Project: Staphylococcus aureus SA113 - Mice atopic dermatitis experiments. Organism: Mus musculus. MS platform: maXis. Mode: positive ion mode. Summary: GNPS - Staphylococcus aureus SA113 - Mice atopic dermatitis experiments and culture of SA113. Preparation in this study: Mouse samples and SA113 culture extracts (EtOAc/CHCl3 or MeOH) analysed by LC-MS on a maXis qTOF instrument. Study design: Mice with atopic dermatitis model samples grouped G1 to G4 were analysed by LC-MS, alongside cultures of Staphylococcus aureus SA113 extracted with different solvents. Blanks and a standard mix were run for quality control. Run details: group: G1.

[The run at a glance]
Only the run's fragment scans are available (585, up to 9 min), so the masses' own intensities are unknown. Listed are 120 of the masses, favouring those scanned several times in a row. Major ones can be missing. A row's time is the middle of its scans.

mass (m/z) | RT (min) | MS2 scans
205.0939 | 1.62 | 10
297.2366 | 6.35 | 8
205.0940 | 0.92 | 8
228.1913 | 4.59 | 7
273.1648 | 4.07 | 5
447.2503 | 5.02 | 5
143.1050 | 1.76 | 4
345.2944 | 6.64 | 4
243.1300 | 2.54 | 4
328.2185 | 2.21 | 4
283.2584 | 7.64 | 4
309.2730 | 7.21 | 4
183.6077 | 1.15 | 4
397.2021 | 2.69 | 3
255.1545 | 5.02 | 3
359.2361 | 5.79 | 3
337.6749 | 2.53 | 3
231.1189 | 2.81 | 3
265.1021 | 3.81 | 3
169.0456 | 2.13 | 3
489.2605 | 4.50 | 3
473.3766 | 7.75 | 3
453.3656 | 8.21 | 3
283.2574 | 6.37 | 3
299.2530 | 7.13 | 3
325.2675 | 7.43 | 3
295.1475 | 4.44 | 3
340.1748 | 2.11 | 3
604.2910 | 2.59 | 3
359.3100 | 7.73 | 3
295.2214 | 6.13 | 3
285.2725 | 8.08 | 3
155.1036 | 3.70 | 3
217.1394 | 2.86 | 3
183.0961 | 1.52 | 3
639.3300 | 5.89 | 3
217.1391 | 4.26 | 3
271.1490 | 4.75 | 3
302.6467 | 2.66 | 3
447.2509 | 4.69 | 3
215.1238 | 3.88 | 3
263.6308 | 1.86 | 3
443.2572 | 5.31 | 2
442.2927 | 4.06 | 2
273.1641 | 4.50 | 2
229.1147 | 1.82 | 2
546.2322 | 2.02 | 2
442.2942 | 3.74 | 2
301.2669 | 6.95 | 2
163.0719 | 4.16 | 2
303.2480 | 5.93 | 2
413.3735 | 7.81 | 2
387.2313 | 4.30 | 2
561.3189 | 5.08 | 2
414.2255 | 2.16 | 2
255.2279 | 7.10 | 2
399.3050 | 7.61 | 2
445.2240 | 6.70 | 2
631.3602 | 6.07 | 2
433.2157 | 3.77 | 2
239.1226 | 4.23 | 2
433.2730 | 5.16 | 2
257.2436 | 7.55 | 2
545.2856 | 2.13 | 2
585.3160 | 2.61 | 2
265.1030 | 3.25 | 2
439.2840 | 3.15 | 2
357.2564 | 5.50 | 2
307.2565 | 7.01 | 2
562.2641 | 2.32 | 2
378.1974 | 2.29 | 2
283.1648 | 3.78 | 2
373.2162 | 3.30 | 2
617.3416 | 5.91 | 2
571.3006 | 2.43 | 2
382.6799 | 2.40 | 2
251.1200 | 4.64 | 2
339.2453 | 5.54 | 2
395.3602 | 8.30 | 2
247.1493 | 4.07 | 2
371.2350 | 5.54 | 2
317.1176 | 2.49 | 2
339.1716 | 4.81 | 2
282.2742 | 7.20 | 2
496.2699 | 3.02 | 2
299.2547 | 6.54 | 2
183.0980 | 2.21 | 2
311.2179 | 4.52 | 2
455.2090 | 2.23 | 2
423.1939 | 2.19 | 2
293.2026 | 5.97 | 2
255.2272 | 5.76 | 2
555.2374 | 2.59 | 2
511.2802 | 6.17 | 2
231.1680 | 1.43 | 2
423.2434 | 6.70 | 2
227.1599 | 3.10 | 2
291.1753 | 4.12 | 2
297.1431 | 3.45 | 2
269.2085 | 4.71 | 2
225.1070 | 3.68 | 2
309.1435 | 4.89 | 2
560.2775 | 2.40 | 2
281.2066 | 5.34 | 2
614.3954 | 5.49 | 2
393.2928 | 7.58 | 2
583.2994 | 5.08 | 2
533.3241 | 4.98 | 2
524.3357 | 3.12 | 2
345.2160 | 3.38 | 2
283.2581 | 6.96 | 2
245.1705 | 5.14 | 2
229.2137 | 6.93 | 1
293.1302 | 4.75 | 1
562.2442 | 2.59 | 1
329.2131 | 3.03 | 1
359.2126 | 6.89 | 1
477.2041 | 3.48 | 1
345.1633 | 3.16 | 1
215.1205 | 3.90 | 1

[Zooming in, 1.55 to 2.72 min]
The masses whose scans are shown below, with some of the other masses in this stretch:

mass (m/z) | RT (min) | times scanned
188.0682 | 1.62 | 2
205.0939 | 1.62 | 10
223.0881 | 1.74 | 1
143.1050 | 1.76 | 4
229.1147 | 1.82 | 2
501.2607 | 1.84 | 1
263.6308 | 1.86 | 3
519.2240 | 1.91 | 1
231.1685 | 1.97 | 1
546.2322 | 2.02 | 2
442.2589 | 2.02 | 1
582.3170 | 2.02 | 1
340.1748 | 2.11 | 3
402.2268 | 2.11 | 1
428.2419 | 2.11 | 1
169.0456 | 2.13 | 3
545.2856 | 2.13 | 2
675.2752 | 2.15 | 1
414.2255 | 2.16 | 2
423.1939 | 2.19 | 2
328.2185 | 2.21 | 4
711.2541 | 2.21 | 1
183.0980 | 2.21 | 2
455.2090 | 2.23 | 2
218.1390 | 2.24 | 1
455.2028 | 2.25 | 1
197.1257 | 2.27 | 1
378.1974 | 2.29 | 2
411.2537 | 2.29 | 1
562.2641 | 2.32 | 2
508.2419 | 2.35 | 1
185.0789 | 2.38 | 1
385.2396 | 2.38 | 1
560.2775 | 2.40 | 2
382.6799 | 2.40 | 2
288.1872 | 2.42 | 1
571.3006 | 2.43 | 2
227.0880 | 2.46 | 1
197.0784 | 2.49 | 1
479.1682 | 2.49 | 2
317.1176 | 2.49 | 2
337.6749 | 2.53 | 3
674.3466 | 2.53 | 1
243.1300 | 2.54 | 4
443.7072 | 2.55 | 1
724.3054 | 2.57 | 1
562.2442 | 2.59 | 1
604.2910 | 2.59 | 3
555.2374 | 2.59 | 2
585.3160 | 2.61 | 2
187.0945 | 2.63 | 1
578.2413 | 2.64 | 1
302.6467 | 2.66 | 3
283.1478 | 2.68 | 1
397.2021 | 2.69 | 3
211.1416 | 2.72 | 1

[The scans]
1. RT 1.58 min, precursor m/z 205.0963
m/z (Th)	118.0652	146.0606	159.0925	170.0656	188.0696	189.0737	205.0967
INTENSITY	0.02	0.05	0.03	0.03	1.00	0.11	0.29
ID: [M+H]+, C11H12N2O2, NC(Cc1c[nH]c2ccccc12)C(=O)O, Tryptophan [level 2]. (Indoles and derivatives).
Peak formulas, by exact mass:
- 118.0652 C8H8N+ (loss of C3H5NO2)
- 146.0606 C9H8NO+ (loss of C2H5NO)
- 159.0925 C10H11N2+ tryptophan immonium
- 188.0696 C11H10NO2+ (loss of NH3)
- 205.0967 precursor

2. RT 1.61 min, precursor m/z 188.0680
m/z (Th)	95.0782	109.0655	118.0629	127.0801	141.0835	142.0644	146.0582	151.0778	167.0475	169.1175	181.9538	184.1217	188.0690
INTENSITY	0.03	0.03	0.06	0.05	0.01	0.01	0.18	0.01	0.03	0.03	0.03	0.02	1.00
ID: Elutes with scan 1, and together they fit one molecule, C11H12N2O2, as [M+H]+ there and [M+H-NH3]+ here. So this ion is probably C11H10NO2+.

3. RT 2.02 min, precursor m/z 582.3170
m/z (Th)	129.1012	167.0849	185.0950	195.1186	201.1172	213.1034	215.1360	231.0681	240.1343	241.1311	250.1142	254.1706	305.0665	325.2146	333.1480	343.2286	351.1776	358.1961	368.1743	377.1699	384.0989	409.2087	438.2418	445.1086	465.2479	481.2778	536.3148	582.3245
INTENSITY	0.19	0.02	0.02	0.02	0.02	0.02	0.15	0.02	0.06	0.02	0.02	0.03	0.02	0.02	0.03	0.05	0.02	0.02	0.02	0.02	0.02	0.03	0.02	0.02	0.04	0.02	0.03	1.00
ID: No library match. Tentative formulas, best first: C29H48N3O7S+ 0.16. Mass differences fit CH2O2 to 536.3148.

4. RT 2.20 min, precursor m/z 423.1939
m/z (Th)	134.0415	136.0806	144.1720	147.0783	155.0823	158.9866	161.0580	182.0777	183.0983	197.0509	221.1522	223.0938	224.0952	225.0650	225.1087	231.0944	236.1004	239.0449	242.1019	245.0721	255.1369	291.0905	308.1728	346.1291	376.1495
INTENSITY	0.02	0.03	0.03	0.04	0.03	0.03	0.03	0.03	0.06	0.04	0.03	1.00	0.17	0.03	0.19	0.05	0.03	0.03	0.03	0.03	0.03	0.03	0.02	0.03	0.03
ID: Best ion formula, uncertain: C20H32NaO8+. (p = 0.70).
Peak formulas, by exact mass:
- 183.0983 C8H16NaO3+
- 223.0938 C10H16NaO4+
- 225.1087 C10H18NaO4+ (loss of C10H14O4)

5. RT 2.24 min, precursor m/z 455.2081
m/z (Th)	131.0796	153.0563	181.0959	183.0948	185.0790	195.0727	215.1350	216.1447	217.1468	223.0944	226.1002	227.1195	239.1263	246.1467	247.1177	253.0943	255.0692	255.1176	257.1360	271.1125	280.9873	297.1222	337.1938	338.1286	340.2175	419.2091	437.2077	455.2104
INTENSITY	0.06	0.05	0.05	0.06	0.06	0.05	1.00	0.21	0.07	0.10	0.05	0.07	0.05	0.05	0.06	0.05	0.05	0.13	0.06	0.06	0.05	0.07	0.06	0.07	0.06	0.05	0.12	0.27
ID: Best ion formula, uncertain: C20H31N4O8+. A better scan would help confirm this. Much of the strong signal is not assigned to this ion.

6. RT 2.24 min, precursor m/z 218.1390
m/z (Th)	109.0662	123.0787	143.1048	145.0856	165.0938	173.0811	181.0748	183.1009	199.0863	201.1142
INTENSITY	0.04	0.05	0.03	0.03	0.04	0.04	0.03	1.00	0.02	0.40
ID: Likely formula C10H16O4 ([M+NH4]+, ion C10H20NO4+). (p = 0.95).
Ranked candidates for C10H16O4 [M+NH4]+:
- 0.32 6,9-dioxo-decanoic acid, CC(=O)CCC(=O)CCCCC(=O)O
- 0.05 2-[1-(carboxymethyl)cyclohexyl]acetic acid, O=C(O)CC1(CC(=O)O)CCCCC1
- 0.63 something else
Peak formulas, by exact mass:
- 173.0811 C8H13O4+ (loss of C2H7N)
- 183.1009 C10H15O3+ (loss of H2O + NH3)
- 201.1142 C10H17O4+ (loss of NH3)

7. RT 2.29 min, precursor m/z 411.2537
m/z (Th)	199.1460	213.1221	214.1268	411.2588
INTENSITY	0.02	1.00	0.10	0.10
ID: [M+H]+ of C20H34N4O5; probably CC(C)C(N)C(=O)NC(C(=O)N1CCCC1C(=O)N1CCCC1C(=O)O)C(C)C or a near isomer. (p = 0.77). Likely class: Polypeptides.
Peak formulas, by exact mass:
- 213.1221 C10H17N2O3+ (loss of C10H18N2O2)
- 411.2588 precursor

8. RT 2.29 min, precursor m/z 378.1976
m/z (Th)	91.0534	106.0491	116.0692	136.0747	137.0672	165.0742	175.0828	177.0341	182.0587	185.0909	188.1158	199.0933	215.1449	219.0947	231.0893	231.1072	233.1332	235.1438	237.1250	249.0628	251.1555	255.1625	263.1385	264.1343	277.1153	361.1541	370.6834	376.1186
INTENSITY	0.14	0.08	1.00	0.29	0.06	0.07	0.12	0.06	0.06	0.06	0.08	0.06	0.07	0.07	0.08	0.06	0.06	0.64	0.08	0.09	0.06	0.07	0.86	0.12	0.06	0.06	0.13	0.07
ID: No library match. Formula: undetermined. Low-mass fragments fit 116.0692 C5H10NO2+, 106.0491 C3H8NO3+.

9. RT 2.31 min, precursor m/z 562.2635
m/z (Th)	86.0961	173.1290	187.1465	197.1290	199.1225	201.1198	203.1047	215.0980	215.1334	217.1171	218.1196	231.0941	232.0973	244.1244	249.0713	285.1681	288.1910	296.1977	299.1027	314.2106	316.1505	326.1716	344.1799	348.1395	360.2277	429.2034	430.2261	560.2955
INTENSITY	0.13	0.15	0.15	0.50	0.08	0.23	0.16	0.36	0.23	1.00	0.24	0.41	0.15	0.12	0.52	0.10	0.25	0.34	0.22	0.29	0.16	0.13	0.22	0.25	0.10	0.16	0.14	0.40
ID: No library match. Formula: undetermined. Mass differences fit C5H8O4 to 430.2261. Low-mass fragments fit 86.0961 C5H12N+.

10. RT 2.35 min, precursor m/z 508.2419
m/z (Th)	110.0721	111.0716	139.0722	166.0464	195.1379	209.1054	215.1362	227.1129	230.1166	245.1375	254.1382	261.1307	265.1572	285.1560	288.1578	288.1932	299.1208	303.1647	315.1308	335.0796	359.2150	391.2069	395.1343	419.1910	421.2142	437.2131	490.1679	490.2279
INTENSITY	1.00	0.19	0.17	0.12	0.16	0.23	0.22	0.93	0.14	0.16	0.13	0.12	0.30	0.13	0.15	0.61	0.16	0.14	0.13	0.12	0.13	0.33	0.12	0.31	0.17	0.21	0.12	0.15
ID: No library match. Tentative formulas, best first: C25H38N3O6S+ 0.09.

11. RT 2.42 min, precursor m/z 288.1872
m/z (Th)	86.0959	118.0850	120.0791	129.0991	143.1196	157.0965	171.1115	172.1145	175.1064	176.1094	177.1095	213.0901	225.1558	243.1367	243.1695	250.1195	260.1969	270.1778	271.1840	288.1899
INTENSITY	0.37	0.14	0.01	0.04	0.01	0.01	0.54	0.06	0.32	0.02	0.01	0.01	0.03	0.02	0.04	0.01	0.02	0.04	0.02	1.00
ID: Likely formula C13H25N3O4 ([M+H]+, ion C13H26N3O4+). (p = 0.95). Likely class: Polypeptides.
Ranked candidates for C13H25N3O4 [M+H]+:
- 0.28 Leu-Gly-Val, CC(C)CC(N)C(=O)NCC(=O)NC(C(=O)O)C(C)C
- 0.17 Ile-Gly-Val, CCC(C)C(N)C(=O)NCC(=O)NC(C(=O)O)C(C)C
- 0.55 something else
Peak formulas, by exact mass:
- 86.0959 C5H12N+
- 118.0850 C5H12NO2+ (loss of C8H14N2O2)
- 171.1115 C8H15N2O2+ (loss of C5H11NO2)
- 175.1064 C7H15N2O3+ (loss of C6H11NO)
- 243.1695 C12H23N2O3+ (loss of CH3NO)
- 288.1899 precursor

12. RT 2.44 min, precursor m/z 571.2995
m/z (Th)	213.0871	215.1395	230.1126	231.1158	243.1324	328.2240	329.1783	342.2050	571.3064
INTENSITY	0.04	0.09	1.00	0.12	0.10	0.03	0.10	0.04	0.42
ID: Likely formula C25H42N6O9 ([M+H]+, ion C25H43N6O9+). (p = 0.97). Likely class: Polypeptides.
Ranked candidates for C25H42N6O9 [M+H]+:
- 0.49 CCC(C)C(NC(=O)C(N)CCC(=O)O)C(=O)NC(C(=O)N1CCCC1C(=O)NC(CC(N)=O)C(=O)O)C(C)C
- 0.51 something else
Peak formulas, by exact mass:
- 215.1395 C10H19N2O3+
- 571.3064 precursor

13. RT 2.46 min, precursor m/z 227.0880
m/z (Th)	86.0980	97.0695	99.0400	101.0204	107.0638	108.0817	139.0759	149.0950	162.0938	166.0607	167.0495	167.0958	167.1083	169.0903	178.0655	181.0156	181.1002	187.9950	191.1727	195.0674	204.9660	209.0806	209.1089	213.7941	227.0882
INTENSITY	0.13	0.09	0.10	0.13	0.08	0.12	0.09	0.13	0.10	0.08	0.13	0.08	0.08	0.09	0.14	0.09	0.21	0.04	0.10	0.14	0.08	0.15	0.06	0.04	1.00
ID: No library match. Formula: undetermined. Mass differences fit H2O to 209.0806. Low-mass fragments fit 108.0817 C7H10N+, 86.0980 C5H12N+. Often a marker: 86.0980 (leucine or isoleucine immonium); isomers are possible.

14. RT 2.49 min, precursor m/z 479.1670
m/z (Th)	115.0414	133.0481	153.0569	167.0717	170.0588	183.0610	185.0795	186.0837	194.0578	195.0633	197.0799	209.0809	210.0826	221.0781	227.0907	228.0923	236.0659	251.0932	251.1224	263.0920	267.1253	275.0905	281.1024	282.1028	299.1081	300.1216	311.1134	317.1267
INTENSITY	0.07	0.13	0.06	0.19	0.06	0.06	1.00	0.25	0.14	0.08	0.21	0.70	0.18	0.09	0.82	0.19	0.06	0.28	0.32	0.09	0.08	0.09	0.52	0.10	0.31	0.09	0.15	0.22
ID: [M+H]+ of C20H30O13; probably Kelampayoside A, COc1cc(OC2OC(COC3OCC(O)(CO)C3O)C(O)C(O)C2O)cc(OC)c1OC or a near isomer. (p = 0.88). Likely class: Organooxygen compounds.
Ranked candidates for C20H30O13 [M+H]+:
- 0.24 Kelampayoside A, COc1cc(OC2OC(COC3OCC(O)(CO)C3O)C(O)C(O)C2O)cc(OC)c1OC
- 0.03 COc1cc(OC2OC(COC3OCC(O)C(O)C3O)C(O)C(O)C2O)cc(OC)c1OC
- 0.73 something else
Peak formulas, by exact mass:
- 167.0717 C9H11O3+
- 185.0795 C9H13O4+
- 197.0799 C10H13O4+
- 209.0809 C11H13O4+
- 227.0907 C11H15O5+
- 251.0932 C13H15O5+
- 263.0920 C14H15O5+
- 267.1253 C14H19O5+
- 281.1024 C14H17O6+ (loss of C6H14O7)
- 311.1134 C15H19O7+ (loss of C5H12O6)
- 317.1267 C14H21O8+ (loss of C6H10O5)

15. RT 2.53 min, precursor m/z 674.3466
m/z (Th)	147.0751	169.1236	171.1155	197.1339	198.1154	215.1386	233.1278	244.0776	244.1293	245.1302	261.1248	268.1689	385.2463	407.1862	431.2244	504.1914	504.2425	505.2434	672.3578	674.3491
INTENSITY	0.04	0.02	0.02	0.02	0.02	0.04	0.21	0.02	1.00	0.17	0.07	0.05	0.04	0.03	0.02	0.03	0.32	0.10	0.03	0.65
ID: Likely formula C32H47N7O9 ([M+H]+, ion C32H48N7O9+). (p = 0.95).
Ranked candidates for C32H47N7O9 [M+H]+:
- 0.51 CC(N)C(=O)NC(C(=O)N1CCCC1C(=O)NC(Cc1ccc(O)cc1)C(=O)N1CCCC1C(=O)NC(CCC(N)=O)C(=O)O)C(C)C
- 0.49 something else
Peak formulas, by exact mass:
- 233.1278 C13H17N2O2+
- 261.1248 C14H17N2O3+
- 674.3491 precursor

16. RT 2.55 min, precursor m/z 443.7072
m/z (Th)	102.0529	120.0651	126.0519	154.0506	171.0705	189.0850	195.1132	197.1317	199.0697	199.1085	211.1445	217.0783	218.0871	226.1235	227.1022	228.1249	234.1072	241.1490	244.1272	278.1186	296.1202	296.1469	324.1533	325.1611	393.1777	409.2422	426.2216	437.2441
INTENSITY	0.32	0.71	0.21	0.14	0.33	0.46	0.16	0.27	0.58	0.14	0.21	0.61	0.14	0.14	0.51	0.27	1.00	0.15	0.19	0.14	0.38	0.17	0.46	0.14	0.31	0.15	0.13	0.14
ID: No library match. Formula: undetermined. Low-mass fragments fit 120.0651 C4H10NO3+.

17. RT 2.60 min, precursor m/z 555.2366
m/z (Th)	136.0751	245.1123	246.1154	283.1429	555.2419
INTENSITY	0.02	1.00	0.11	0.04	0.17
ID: Ion formula C28H35N4O8+; adduct and structure open. (p = 1.00) Likely class: Polypeptides.

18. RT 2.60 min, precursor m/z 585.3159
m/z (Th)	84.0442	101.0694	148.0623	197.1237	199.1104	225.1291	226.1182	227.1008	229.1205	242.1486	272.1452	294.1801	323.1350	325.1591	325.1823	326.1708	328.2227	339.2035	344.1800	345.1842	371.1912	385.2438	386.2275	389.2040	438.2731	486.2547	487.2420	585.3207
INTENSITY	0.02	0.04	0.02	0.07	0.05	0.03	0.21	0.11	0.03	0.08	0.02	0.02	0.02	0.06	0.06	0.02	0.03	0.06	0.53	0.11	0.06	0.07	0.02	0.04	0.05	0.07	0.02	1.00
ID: Likely formula C26H44N6O9 ([M+H]+, ion C26H45N6O9+). A better scan would help confirm this. (p = 0.91).
Peak formulas, by exact mass:
- 84.0442 C4H6NO+
- 197.1237 C5H17N4O4+
- 226.1182 C10H16N3O3+
- 325.1591 C12H25N2O8+
- 325.1823 C10H25N6O6+
- 486.2547 C21H36N5O8+ (loss of C5H9NO)
- 487.2420 C21H35N4O9+ (loss of C5H10N2)
- 585.3207 precursor

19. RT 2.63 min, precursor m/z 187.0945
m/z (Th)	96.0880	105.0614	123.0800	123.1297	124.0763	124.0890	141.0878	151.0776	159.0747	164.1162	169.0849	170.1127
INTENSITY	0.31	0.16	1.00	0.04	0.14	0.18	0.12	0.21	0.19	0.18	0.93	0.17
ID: Likely formula C9H14O4 ([M+H]+, ion C9H15O4+). (p = 0.79).
Peak formulas, by exact mass:
- 123.0800 C8H11O+ (loss of CH2O2 + H2O)
- 169.0849 C9H13O3+ (loss of H2O)

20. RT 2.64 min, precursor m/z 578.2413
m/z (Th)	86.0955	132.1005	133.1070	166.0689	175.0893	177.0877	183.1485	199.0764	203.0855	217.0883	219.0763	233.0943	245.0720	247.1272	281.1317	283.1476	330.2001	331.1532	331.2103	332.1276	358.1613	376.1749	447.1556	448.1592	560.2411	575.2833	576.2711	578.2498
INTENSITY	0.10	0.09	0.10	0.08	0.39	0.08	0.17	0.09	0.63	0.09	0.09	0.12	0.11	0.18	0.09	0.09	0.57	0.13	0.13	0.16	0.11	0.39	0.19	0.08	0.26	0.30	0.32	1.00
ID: Best ion formula, uncertain: C23H40N5O10S+. The call may need more than this one scan. (p = 0.64).
Peak formulas, by exact mass:
- 86.0955 C5H12N+
- 166.0689 C9H12NS+
- 175.0893 C7H15N2OS+
- 177.0877 C6H13N2O4+
- 183.1485 C10H19N2O+
- 219.0763 C11H11N2O3+
- 560.2411 C23H38N5O9S+ (loss of H2O)
- 578.2498 precursor

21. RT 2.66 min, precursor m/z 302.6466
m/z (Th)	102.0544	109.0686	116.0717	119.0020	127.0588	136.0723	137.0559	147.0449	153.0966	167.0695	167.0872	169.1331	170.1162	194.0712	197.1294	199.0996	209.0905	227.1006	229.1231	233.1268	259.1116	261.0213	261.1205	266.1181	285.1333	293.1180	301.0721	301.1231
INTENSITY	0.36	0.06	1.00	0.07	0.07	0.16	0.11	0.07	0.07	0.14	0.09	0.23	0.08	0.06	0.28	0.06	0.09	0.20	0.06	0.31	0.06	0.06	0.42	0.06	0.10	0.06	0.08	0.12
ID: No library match. Formula: undetermined. Low-mass fragments fit 102.0544 C4H8NO2+.

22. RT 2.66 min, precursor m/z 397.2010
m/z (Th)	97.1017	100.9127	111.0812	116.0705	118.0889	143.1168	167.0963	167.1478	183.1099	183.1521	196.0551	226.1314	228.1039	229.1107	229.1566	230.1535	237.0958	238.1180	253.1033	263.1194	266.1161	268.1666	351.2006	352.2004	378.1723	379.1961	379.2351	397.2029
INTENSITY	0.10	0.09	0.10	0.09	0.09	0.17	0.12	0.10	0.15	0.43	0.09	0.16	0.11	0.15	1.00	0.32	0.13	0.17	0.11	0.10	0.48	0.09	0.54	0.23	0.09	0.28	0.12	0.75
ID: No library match. Formula: undetermined. Mass differences fit H2O to 379.1961, CH2O2 to 351.2006. Low-mass fragments fit 116.0705 C5H10NO2+, 97.1017 C7H13+.

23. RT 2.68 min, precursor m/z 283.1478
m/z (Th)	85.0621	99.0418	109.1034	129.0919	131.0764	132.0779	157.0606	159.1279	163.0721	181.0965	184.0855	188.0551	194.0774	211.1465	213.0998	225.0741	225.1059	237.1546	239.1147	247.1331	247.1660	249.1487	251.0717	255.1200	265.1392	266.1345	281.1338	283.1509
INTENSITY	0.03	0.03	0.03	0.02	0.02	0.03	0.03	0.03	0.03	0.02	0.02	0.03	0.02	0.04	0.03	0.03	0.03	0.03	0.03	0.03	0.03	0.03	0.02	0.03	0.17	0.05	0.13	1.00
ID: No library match. Tentative formulas, best first: C10H23N2O7+ 0.14. Mass differences fit H2O to 265.1392, C2H4 to 255.1200.

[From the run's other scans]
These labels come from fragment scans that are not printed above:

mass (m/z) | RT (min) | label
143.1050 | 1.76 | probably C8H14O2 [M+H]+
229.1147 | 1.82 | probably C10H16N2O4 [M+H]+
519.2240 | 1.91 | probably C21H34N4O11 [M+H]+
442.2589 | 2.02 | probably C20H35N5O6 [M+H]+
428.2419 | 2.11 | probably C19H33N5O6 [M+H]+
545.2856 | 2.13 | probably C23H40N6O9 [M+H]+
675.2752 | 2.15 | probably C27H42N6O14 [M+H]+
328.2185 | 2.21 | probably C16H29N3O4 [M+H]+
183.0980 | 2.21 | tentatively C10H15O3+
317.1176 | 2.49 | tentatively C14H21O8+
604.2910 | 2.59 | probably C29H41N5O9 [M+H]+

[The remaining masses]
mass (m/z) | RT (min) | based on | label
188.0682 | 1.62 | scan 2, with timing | probably [M+H-NH3]+ of the molecule that gives 205.0939 (putatively Tryptophan)
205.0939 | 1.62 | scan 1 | putatively Tryptophan, C11H12N2O2 [M+H]+
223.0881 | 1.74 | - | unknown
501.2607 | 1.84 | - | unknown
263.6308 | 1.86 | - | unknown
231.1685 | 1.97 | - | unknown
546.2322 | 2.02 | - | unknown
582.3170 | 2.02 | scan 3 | unknown
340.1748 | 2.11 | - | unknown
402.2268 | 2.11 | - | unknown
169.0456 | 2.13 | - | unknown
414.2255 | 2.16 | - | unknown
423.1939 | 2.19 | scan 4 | tentatively C20H32NaO8+
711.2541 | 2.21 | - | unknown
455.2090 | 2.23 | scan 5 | tentatively C20H31N4O8+ (the spectrum may be mixed)
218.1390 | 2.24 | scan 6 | probably C10H16O4 [M+NH4]+
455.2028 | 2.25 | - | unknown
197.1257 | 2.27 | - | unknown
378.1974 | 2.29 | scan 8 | unknown
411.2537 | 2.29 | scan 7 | likely CC(C)C(N)C(=O)NC(C(=O)N1CCCC1C(=O)N1CCCC1C(=O)O)C(C)C or an isomer, C20H34N4O5 [M+H]+
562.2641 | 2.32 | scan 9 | unknown
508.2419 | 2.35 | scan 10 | unknown
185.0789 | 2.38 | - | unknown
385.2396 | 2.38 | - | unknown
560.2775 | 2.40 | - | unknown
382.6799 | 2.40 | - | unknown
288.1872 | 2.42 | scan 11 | probably C13H25N3O4 [M+H]+
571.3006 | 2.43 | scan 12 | probably C25H42N6O9 [M+H]+
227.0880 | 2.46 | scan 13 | unknown
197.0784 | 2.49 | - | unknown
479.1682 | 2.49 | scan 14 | likely Kelampayoside A or an isomer, C20H30O13 [M+H]+
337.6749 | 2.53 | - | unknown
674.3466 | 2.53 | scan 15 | probably C32H47N7O9 [M+H]+
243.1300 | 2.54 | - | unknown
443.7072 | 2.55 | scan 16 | unknown
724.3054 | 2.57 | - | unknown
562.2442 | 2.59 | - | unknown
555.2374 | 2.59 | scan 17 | C28H35N4O8+
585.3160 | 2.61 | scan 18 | probably C26H44N6O9 [M+H]+
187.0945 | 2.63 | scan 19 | probably C9H14O4 [M+H]+
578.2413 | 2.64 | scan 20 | tentatively C23H40N5O10S+
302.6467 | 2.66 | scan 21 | unknown
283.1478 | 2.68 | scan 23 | unknown
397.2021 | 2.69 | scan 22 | unknown
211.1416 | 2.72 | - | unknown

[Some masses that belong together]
- At 1.62 min, 2 masses probably come from one molecule, putatively Tryptophan (C11H12N2O2): 205.0939 [M+H]+ and 188.0682 [M+H-NH3]+.